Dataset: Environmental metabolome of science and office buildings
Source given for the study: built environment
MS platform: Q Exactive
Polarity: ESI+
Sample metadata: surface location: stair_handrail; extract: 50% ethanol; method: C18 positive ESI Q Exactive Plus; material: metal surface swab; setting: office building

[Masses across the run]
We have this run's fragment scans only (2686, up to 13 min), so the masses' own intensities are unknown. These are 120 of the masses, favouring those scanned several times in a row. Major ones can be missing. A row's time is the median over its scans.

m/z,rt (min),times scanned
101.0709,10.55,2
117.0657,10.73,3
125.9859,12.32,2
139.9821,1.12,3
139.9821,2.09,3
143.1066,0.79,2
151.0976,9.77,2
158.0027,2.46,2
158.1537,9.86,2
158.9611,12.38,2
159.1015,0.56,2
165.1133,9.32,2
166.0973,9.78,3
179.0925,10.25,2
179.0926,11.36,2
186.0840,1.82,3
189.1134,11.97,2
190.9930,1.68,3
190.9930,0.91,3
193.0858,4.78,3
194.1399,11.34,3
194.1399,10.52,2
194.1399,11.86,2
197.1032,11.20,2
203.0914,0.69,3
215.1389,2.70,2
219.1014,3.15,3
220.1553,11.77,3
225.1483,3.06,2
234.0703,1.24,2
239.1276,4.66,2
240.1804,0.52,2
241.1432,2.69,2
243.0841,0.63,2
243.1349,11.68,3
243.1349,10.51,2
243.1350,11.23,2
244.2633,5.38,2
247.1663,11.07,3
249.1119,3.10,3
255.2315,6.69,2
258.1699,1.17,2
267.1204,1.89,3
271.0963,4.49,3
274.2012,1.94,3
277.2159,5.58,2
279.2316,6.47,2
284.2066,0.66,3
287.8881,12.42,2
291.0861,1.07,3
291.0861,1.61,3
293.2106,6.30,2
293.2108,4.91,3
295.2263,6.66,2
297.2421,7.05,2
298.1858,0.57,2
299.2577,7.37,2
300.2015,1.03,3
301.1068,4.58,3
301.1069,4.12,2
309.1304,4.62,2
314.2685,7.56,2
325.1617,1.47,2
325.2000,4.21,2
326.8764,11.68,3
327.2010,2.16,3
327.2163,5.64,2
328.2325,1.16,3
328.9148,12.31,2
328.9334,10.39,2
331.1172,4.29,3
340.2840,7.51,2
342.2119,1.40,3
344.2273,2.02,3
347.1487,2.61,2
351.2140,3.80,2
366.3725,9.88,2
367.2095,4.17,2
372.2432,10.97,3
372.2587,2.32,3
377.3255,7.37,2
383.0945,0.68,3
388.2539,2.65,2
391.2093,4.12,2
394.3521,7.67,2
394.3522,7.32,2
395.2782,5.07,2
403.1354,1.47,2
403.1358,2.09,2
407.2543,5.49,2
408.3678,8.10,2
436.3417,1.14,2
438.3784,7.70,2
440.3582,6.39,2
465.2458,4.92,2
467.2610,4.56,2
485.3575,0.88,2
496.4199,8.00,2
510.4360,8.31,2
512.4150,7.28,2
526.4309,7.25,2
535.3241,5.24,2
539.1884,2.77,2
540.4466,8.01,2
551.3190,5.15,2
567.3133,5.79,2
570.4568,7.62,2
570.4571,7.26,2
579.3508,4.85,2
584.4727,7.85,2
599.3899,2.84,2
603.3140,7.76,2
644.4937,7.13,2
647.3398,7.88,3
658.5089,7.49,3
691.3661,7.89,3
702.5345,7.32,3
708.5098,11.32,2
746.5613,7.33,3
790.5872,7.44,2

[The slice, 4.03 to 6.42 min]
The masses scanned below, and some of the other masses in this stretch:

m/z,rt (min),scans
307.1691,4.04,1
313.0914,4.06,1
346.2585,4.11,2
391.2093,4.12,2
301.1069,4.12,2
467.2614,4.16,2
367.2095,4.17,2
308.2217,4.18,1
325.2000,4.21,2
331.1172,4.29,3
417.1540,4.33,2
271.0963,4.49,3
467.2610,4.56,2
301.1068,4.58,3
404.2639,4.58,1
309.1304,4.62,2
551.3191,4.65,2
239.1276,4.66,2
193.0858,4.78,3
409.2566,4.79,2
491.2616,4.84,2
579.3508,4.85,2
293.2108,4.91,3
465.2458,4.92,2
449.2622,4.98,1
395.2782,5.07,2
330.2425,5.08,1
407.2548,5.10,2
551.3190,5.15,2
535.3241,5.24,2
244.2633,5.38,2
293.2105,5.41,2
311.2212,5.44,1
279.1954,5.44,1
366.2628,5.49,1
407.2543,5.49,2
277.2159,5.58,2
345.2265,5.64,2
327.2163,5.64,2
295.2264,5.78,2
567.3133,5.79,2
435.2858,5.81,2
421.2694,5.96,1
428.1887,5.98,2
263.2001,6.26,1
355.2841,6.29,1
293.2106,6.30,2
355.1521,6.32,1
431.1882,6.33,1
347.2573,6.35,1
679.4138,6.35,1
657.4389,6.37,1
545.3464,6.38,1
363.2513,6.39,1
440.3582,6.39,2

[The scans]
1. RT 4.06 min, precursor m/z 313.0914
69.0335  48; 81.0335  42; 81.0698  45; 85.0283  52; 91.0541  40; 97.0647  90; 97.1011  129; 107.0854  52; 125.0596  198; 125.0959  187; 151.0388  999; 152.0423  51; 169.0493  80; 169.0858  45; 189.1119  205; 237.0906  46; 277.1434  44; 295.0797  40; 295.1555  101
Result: Composition C14H17O8+; not identified further. (p = 0.98).
Annotated peaks: 69.0335 C4H5O+; 81.0335 C5H5O+; 81.0698 C6H9+; 85.0283 C4H5O2+; 91.0541 C7H7+; 97.0647 C6H9O+; 97.1011 C7H13+; 107.0854 C8H11+; 125.0596 C7H9O2+ loss of C7H8O6; 125.0959 C8H13O+ loss of C6H4O7; 151.0388 C8H7O3+ loss of C6H10O5; 169.0493 C8H9O4+ loss of C6H8O4; 169.0858 C9H13O3+ loss of C5H4O5

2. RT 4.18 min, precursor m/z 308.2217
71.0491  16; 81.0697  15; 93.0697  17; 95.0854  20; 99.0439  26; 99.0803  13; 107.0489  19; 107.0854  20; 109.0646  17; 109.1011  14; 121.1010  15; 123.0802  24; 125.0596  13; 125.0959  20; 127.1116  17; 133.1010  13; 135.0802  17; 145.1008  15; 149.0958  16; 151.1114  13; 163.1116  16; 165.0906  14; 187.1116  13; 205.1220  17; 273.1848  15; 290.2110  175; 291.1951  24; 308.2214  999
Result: Composition C18H30NO3+; not identified further. (p = 1.00).
Annotated peaks: 71.0491 C4H7O+; 81.0697 C6H9+; 93.0697 C7H9+; 95.0854 C7H11+; 99.0439 C5H7O2+; 99.0803 C6H11O+; 107.0489 C7H7O+; 107.0854 C8H11+; 109.0646 C7H9O+ loss of C11H21NO2; 109.1011 C8H13+ loss of C10H17NO3; 121.1010 C9H13+ loss of C9H17NO3; 123.0802 C8H11O+ loss of C10H19NO2; 125.0596 C7H9O2+ loss of C11H21NO; 125.0959 C8H13O+ loss of C10H17NO2; 127.1116 C8H15O+ loss of C10H15NO2; 133.1010 C10H13+ loss of C8H17NO3; 135.0802 C9H11O+ loss of C9H19NO2; 145.1008 C11H13+ loss of C7H17NO3; 149.0958 C10H13O+ loss of C8H17NO2; 151.1114 C10H15O+ loss of C8H15NO2; 163.1116 C11H15O+ loss of C7H15NO2; 165.0906 C10H13O2+ loss of C8H17NO; 205.1220 C13H17O2+ loss of C5H13NO; 273.1848 C18H25O2+ loss of H2O + NH3; 290.2110 C18H28NO2+ loss of H2O; 291.1951 C18H27O3+ loss of NH3; 308.2214 C18H30NO3+ precursor

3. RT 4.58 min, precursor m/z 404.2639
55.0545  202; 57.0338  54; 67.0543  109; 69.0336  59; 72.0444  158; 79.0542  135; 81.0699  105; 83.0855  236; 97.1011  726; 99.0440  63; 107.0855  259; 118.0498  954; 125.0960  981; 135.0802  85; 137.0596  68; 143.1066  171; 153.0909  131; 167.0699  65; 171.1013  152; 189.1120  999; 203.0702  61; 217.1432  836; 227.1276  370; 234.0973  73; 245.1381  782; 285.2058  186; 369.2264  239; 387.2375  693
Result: Composition C20H38NO7+; not identified further. (p = 0.98).
Annotated peaks: 55.0545 C4H7+; 57.0338 C3H5O+; 67.0543 C5H7+; 69.0336 C4H5O+; 79.0542 C6H7+; 81.0699 C6H9+; 83.0855 C6H11+; 97.1011 C7H13+; 99.0440 C5H7O2+; 107.0855 C8H11+; 125.0960 C8H13O+; 135.0802 C9H11O+; 137.0596 C8H9O2+; 143.1066 C8H15O2+; 153.0909 C9H13O2+; 167.0699 C9H11O3+; 171.1013 C9H15O3+; 189.1120 C9H17O4+; 203.0702 C12H11O3+; 217.1432 C11H21O4+ loss of C9H17NO3; 227.1276 C12H19O4+ loss of C8H19NO3; 234.0973 C9H16NO6+ loss of C11H22O; 245.1381 C12H21O5+ loss of C8H17NO2; 285.2058 C16H29O4+ loss of C4H9NO3; 369.2264 C20H33O6+ loss of H2O + NH3; 387.2375 C20H35O7+ loss of NH3

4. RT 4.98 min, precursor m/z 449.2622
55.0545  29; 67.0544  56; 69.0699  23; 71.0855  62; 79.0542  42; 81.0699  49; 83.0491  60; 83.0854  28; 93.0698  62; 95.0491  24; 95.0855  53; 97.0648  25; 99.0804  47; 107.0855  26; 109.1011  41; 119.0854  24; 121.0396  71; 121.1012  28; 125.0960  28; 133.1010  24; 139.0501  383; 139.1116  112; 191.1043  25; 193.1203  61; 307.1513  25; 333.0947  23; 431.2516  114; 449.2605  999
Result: Precursor loses H2O to 431.2516. By mass alone: 139.1116 C9H15O+, 139.0501 C6H7N2O2+, 133.1010 C10H13+, 125.0960 C8H13O+, 121.1012 C9H13+, 119.0854 C9H11+, 109.1011 C8H13+, 107.0855 C8H11+, 99.0804 C6H11O+, 97.0648 C6H9O+, 95.0855 C7H11+, 95.0491 C6H7O+, 93.0698 C7H9+, 83.0854 C6H11+, 83.0491 C5H7O+, 81.0699 C6H9+, 79.0542 C6H7+, 71.0855 C5H11+, 69.0699 C5H9+, 67.0544 C5H7+, 55.0545 C4H7+. Ranked ion formulas (unconfirmed): C22H38N2NaO6+, score 0.37. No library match.

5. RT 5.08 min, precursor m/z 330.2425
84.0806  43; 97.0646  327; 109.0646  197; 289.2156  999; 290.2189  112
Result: Composition C21H32NO2+; not identified further. (p = 0.99).
Annotated peaks: 84.0806 C5H10N+; 97.0646 C6H9O+; 109.0646 C7H9O+; 289.2156 C19H29O2+ loss of C2H3N

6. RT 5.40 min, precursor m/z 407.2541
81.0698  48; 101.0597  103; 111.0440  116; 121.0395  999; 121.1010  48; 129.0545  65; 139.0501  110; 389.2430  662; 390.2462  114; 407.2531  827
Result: Ion C22H35N2O5+, likely [M+H]+ of C22H34N2O5; structure open. (p = 0.83).
Candidates for C22H34N2O5 [M+H]+, with the chance of each: O=C(O)CCCCCCCCCCCCCCC(=O)Nc1ncccc1C(=O)O (in silico), p=0.18; something else, p=0.82
Annotated peaks: 81.0698 C6H9+; 101.0597 C5H9O2+; 111.0440 C6H7O2+; 121.0395 C6H5N2O+; 121.1010 C9H13+; 129.0545 C6H9O3+; 139.0501 C6H7N2O2+; 389.2430 C22H33N2O4+ loss of H2O; 407.2531 C22H35N2O5+ precursor

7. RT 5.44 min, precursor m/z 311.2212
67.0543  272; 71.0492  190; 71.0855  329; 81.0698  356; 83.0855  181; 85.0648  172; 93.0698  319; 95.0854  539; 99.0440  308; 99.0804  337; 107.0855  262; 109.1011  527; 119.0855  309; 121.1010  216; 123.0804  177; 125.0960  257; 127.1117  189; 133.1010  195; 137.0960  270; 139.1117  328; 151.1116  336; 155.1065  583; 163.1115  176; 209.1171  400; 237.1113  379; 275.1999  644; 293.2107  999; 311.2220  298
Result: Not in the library, but it fragments like FA 18:3;O offset by +15.9949 = +O. (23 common, 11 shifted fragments) That gives C18H30O4 ([M+H]+). The scaffold is a hypothesis.
Annotated peaks: 67.0543 C5H7+; 71.0492 C4H7O+; 71.0855 C5H11+; 81.0698 C6H9+; 83.0855 C6H11+; 85.0648 C5H9O+; 93.0698 C7H9+; 95.0854 C7H11+; 99.0440 C5H7O2+; 99.0804 C6H11O+; 107.0855 C8H11+; 109.1011 C8H13+; 119.0855 C9H11+ loss of C9H20O4; 121.1010 C9H13+ loss of C9H18O4; 123.0804 C8H11O+ loss of C10H20O3; 125.0960 C8H13O+ loss of C10H18O3; 133.1010 C10H13+ loss of C8H18O4; 137.0960 C9H13O+ loss of C9H18O3; 139.1117 C9H15O+ loss of C9H16O3; 151.1116 C10H15O+ loss of C8H16O3; 163.1115 C11H15O+ loss of C7H16O3; 293.2107 C18H29O3+ loss of H2O; 311.2220 C18H31O4+ precursor

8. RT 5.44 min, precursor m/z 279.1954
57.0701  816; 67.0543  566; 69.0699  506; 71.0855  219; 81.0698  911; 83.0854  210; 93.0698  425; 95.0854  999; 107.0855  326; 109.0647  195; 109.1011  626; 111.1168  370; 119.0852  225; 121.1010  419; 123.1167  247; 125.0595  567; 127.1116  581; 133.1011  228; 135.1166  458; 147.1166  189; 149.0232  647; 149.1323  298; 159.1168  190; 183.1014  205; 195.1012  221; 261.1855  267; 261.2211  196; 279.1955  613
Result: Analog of FA 18:3;O; mass difference -16.0313, -CH4. 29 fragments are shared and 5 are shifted. That gives C17H26O3 ([M+H]+). The scaffold is a hypothesis.
Annotated peaks: 57.0701 C4H9+; 67.0543 C5H7+; 69.0699 C5H9+; 71.0855 C5H11+; 81.0698 C6H9+ loss of C11H18O3; 83.0854 C6H11+ loss of C11H16O3; 93.0698 C7H9+ loss of C10H18O3; 95.0854 C7H11+ loss of C10H16O3; 107.0855 C8H11+ loss of C9H16O3; 109.0647 C7H9O+ loss of C10H18O2; 109.1011 C8H13+ loss of C9H14O3; 119.0852 C9H11+ loss of C8H16O3; 121.1010 C9H13+ loss of C8H14O3; 123.1167 C9H15+ loss of C8H12O3; 133.1011 C10H13+ loss of C7H14O3; 135.1166 C10H15+ loss of C7H12O3; 147.1166 C11H15+ loss of C6H12O3; 149.1323 C11H17+ loss of C6H10O3; 159.1168 C12H15+ loss of C5H12O3; 261.1855 C17H25O2+ loss of H2O; 279.1955 C17H27O3+ precursor

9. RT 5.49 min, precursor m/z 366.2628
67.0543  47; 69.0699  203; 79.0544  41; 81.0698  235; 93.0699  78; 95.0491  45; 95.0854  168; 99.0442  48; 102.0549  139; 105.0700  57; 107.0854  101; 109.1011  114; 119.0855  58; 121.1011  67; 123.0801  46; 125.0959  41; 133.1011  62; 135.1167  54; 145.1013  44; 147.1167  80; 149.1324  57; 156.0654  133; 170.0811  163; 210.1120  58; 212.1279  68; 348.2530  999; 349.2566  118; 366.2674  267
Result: Ion C21H36NO4+, likely [M+H]+ of C21H35NO4; structure open. (p = 0.71).
Annotated peaks: 67.0543 C5H7+; 69.0699 C5H9+; 79.0544 C6H7+; 81.0698 C6H9+; 93.0699 C7H9+; 95.0491 C6H7O+; 95.0854 C7H11+; 99.0442 C5H7O2+; 102.0549 C4H8NO2+; 105.0700 C8H9+; 107.0854 C8H11+; 109.1011 C8H13+; 119.0855 C9H11+; 121.1011 C9H13+; 123.0801 C8H11O+; 125.0959 C8H13O+; 133.1011 C10H13+; 135.1167 C10H15+; 145.1013 C11H13+; 147.1167 C11H15+; 149.1324 C11H17+; 156.0654 C7H10NO3+; 170.0811 C8H12NO3+ loss of C13H24O; 210.1120 C11H16NO3+ loss of C10H20O; 212.1279 C11H18NO3+ loss of C10H18O; 348.2530 C21H34NO3+ loss of H2O; 366.2674 C21H36NO4+ precursor

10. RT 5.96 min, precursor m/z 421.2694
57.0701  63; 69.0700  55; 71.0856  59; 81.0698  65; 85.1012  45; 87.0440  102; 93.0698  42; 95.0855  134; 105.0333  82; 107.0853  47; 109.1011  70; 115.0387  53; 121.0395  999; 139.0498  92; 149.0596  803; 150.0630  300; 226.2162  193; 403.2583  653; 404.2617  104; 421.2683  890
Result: Precursor ion composition C23H37N2O5+; no structure assigned.
Annotated peaks: 57.0701 C4H9+; 69.0700 C5H9+; 71.0856 C5H11+; 81.0698 C6H9+; 85.1012 C6H13+; 87.0440 C4H7O2+; 93.0698 C7H9+; 95.0855 C7H11+; 105.0333 C7H5O+; 107.0853 C8H11+; 109.1011 C8H13+; 115.0387 C5H7O3+; 121.0395 C6H5N2O+; 139.0498 C6H7N2O2+; 149.0596 C9H9O2+; 226.2162 C14H28NO+ loss of C9H9NO4; 403.2583 C23H35N2O4+ loss of H2O; 421.2683 C23H37N2O5+ precursor

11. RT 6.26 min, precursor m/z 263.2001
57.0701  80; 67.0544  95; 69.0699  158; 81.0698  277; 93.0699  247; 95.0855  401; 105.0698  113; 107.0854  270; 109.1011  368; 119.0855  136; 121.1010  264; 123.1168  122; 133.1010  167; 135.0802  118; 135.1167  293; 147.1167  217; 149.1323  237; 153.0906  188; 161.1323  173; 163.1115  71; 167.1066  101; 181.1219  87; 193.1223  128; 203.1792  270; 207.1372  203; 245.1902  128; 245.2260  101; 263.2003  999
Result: Composition C17H27O2+; not identified further. (p = 1.00).
Annotated peaks: 57.0701 C4H9+; 67.0544 C5H7+ loss of C12H20O2; 69.0699 C5H9+ loss of C12H18O2; 81.0698 C6H9+ loss of C11H18O2; 93.0699 C7H9+ loss of C10H18O2; 95.0855 C7H11+ loss of C10H16O2; 105.0698 C8H9+ loss of C9H18O2; 107.0854 C8H11+ loss of C9H16O2; 109.1011 C8H13+ loss of C9H14O2; 119.0855 C9H11+ loss of C8H16O2; 121.1010 C9H13+ loss of C8H14O2; 123.1168 C9H15+ loss of C8H12O2; 133.1010 C10H13+ loss of C7H14O2; 135.0802 C9H11O+ loss of C8H16O; 135.1167 C10H15+ loss of C7H12O2; 147.1167 C11H15+ loss of C6H12O2; 149.1323 C11H17+ loss of C6H10O2; 153.0906 C9H13O2+ loss of C8H14; 161.1323 C12H17+ loss of C5H10O2; 163.1115 C11H15O+ loss of C6H12O; 167.1066 C10H15O2+ loss of C7H12; 181.1219 C11H17O2+ loss of C6H10; 193.1223 C12H17O2+ loss of C5H10; 203.1792 C15H23+ loss of C2H4O2; 207.1372 C13H19O2+ loss of C4H8; 245.1902 C17H25O+ loss of H2O; 263.2003 C17H27O2+ precursor

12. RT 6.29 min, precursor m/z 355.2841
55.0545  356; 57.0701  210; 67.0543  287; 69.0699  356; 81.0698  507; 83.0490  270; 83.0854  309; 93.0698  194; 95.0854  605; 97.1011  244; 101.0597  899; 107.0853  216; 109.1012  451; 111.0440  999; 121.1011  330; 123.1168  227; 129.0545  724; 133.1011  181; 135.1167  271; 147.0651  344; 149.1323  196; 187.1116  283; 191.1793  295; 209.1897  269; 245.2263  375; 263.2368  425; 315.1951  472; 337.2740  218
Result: Ion C21H39O4+, likely [M+H]+ of C21H38O4; structure open. (p = 0.82).
Annotated peaks: 55.0545 C4H7+; 57.0701 C4H9+; 67.0543 C5H7+; 69.0699 C5H9+; 81.0698 C6H9+; 83.0490 C5H7O+; 83.0854 C6H11+; 93.0698 C7H9+; 95.0854 C7H11+; 97.1011 C7H13+; 101.0597 C5H9O2+; 107.0853 C8H11+; 109.1012 C8H13+; 111.0440 C6H7O2+; 121.1011 C9H13+; 123.1168 C9H15+; 129.0545 C6H9O3+; 133.1011 C10H13+; 135.1167 C10H15+; 147.0651 C6H11O4+; 149.1323 C11H17+; 187.1116 C13H15O+; 191.1793 C14H23+ loss of C7H16O4; 209.1897 C14H25O+ loss of C7H14O3; 245.2263 C18H29+; 263.2368 C18H31O+ loss of C3H8O3; 337.2740 C21H37O3+ loss of H2O

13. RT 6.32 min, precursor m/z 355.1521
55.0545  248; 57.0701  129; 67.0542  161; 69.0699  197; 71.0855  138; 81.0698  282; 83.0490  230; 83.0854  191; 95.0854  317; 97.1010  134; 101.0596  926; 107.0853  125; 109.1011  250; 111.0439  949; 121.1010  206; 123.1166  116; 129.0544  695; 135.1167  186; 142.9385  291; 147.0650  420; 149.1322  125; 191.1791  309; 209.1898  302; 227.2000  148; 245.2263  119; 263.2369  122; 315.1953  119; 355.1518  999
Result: By mass alone: 149.1322 C11H17+, 147.0650 C6H11O4+, 135.1167 C10H15+, 129.0544 C6H9O3+, 123.1166 C9H15+, 121.1010 C9H13+, 111.0439 C6H7O2+, 109.1011 C8H13+, 107.0853 C8H11+, 101.0596 C5H9O2+, 97.1010 C7H13+, 95.0854 C7H11+, 83.0854 C6H11+, 83.0490 C5H7O+, 81.0698 C6H9+, 71.0855 C5H11+, 69.0699 C5H9+, 67.0542 C5H7+, 57.0701 C4H9+, 55.0545 C4H7+. No formula scored well. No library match.

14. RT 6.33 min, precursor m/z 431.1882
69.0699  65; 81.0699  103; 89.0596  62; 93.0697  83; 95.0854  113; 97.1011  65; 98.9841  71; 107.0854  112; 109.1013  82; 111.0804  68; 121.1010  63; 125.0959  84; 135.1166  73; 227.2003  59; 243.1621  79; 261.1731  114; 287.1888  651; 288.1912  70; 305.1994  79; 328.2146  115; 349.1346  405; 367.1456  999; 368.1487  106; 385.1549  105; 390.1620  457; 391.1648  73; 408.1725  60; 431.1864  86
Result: By mass alone: 135.1166 C10H15+, 125.0959 C8H13O+, 121.1010 C9H13+, 111.0804 C7H11O+, 109.1013 C8H13+, 107.0854 C8H11+, 97.1011 C7H13+, 95.0854 C7H11+, 93.0697 C7H9+, 89.0596 C4H9O2+, 81.0699 C6H9+, 69.0699 C5H9+. No formula scored well. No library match.

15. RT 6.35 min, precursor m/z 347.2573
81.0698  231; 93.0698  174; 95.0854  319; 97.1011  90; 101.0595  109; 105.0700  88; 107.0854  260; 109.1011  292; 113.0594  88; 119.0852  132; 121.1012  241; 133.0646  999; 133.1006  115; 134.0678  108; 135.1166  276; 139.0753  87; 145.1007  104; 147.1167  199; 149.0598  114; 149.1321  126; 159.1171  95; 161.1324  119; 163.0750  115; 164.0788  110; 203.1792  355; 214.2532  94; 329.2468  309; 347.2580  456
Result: Composition C22H35O3+; not identified further. (p = 1.00).
Annotated peaks: 81.0698 C6H9+; 93.0698 C7H9+; 95.0854 C7H11+; 97.1011 C7H13+; 101.0595 C5H9O2+; 105.0700 C8H9+; 107.0854 C8H11+; 109.1011 C8H13+; 113.0594 C6H9O2+; 119.0852 C9H11+; 121.1012 C9H13+; 133.0646 C9H9O+; 133.1006 C10H13+; 135.1166 C10H15+; 139.0753 C8H11O2+; 145.1007 C11H13+; 147.1167 C11H15+; 149.0598 C9H9O2+ loss of C13H26O; 149.1321 C11H17+ loss of C11H18O3; 159.1171 C12H15+ loss of C10H20O3; 161.1324 C12H17+ loss of C10H18O3; 163.0750 C10H11O2+ loss of C12H24O; 203.1792 C15H23+ loss of C7H12O3; 329.2468 C22H33O2+ loss of H2O; 347.2580 C22H35O3+ precursor

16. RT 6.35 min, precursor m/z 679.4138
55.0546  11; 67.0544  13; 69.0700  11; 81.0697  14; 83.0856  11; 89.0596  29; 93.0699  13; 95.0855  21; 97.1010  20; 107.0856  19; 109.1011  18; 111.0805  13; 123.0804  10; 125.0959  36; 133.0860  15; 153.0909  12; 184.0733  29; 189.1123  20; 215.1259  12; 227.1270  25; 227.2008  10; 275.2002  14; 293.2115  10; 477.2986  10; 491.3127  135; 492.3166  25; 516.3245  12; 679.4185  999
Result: By mass alone: 153.0909 C9H13O2+, 133.0860 C6H13O3+, 125.0959 C8H13O+, 123.0804 C8H11O+, 111.0805 C7H11O+, 109.1011 C8H13+, 107.0856 C8H11+, 97.1010 C7H13+, 95.0855 C7H11+, 93.0699 C7H9+, 89.0596 C4H9O2+, 83.0856 C6H11+, 81.0697 C6H9+, 69.0700 C5H9+, 67.0544 C5H7+, 55.0546 C4H7+. Commonly read as 89.0596 (polyethylene glycol unit), though other structures fit. No formula scored well. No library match.

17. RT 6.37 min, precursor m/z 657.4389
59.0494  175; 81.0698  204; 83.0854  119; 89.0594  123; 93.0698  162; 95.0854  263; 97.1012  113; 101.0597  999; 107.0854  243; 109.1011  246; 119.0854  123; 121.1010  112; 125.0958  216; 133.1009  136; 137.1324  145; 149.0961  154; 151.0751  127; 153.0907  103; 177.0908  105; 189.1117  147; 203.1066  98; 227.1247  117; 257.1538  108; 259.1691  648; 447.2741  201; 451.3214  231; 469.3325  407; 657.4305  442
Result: By mass alone: 149.0961 C10H13O+, 137.1324 C10H17+, 133.1009 C10H13+, 125.0958 C8H13O+, 121.1010 C9H13+, 119.0854 C9H11+, 109.1011 C8H13+, 107.0854 C8H11+, 101.0597 C5H9O2+, 97.1012 C7H13+, 95.0854 C7H11+, 93.0698 C7H9+, 89.0594 C4H9O2+, 83.0854 C6H11+, 81.0698 C6H9+, 59.0494 C3H7O+. No formula scored well. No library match.

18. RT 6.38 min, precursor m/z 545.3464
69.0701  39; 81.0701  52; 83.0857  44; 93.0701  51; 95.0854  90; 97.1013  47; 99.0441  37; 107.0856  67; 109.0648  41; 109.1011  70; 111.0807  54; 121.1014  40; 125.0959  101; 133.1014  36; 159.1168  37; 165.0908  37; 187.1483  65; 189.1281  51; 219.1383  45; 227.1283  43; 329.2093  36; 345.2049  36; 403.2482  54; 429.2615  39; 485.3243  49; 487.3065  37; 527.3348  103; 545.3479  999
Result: Ion formula probably C32H49O7+. A better scan would help confirm this. (p = 0.88).
Annotated peaks: 69.0701 C5H9+; 81.0701 C6H9+; 83.0857 C6H11+; 93.0701 C7H9+; 95.0854 C7H11+; 97.1013 C7H13+; 99.0441 C5H7O2+; 107.0856 C8H11+; 109.0648 C7H9O+; 109.1011 C8H13+; 111.0807 C7H11O+; 121.1014 C9H13+; 125.0959 C8H13O+; 133.1014 C10H13+; 159.1168 C12H15+; 165.0908 C10H13O2+; 187.1483 C14H19+; 189.1281 C13H17O+; 219.1383 C14H19O2+; 227.1283 C12H19O4+; 345.2049 C21H29O4+; 403.2482 C24H35O5+ loss of C8H14O2; 485.3243 C30H45O5+ loss of C2H4O2; 487.3065 C29H43O6+ loss of C3H6O; 527.3348 C32H47O6+ loss of H2O; 545.3479 C32H49O7+ precursor

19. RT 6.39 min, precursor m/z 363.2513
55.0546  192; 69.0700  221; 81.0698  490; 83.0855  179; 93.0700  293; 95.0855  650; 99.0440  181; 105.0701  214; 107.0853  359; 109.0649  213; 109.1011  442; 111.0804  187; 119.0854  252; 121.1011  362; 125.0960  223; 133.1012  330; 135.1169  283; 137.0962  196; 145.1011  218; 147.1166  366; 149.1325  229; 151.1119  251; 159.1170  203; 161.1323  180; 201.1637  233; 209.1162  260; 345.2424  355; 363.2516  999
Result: Ion formula probably C20H36NaO4+. (p = 0.64).
Annotated peaks: 55.0546 C4H7+; 69.0700 C5H9+; 81.0698 C6H9+; 83.0855 C6H11+; 93.0700 C7H9+; 95.0855 C7H11+; 99.0440 C5H7O2+; 105.0701 C8H9+; 107.0853 C8H11+; 109.0649 C7H9O+; 109.1011 C8H13+; 111.0804 C7H11O+; 119.0854 C9H11+; 121.1011 C9H13+; 125.0960 C8H13O+; 133.1012 C10H13+; 135.1169 C10H15+; 137.0962 C9H13O+; 145.1011 C11H13+; 147.1166 C11H15+; 149.1325 C11H17+; 151.1119 C10H15O+; 159.1170 C12H15+; 161.1323 C12H17+; 209.1162 C12H17O3+; 363.2516 C20H36NaO4+ precursor

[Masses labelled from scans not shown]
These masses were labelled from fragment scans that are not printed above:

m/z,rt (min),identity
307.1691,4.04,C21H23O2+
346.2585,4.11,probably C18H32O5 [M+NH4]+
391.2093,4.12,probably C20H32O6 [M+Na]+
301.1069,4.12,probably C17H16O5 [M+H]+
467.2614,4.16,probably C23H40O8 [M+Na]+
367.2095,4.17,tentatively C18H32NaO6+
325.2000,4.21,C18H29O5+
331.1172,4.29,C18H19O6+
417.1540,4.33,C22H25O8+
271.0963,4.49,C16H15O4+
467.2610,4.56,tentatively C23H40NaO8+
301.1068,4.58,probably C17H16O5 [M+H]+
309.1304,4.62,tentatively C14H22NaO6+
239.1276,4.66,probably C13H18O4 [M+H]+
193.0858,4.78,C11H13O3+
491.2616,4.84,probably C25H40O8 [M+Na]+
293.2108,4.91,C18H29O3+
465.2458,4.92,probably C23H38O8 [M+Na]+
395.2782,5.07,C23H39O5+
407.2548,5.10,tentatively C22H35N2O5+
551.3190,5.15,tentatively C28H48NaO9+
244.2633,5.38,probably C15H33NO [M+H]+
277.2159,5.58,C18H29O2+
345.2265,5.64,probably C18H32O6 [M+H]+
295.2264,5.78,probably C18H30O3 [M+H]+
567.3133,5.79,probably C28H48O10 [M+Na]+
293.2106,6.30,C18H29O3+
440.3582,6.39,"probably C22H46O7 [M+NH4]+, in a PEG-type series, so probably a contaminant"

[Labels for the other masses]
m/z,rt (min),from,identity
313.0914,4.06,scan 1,C14H17O8+
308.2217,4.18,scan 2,C18H30NO3+
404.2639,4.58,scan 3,C20H38NO7+
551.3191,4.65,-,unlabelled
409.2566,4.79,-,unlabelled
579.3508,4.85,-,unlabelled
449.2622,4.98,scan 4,unlabelled
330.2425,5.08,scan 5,C21H32NO2+
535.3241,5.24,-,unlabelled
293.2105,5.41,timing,probably [M+H-H2O]+ of the molecule that gives 311.2212 (C18H30O4)
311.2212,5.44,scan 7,probably C18H30O4 [M+H]+
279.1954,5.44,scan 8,probably C17H26O3 [M+H]+
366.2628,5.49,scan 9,probably C21H35NO4 [M+H]+
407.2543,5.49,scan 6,probably C22H34N2O5 [M+H]+
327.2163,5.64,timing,probably [M+H-H2O]+ of the molecule that gives 345.2265 (C18H32O6)
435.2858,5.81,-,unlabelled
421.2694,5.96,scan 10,C23H37N2O5+
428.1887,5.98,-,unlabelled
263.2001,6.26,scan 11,C17H27O2+
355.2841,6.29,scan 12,probably C21H38O4 [M+H]+
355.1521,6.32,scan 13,unlabelled
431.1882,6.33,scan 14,unlabelled
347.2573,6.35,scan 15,C22H35O3+
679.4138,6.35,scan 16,unlabelled
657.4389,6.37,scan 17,unlabelled
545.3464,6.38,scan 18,tentatively C32H49O7+
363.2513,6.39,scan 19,tentatively C20H36NaO4+

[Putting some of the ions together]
- At 5.44 min, 2 masses probably come from one molecule, C18H30O4: 311.2212 [M+H]+ and 293.2105 [M+H-H2O]+.
- At 5.64 min, 2 masses probably come from one molecule, C18H32O6: 345.2265 [M+H]+ and 327.2163 [M+H-H2O]+.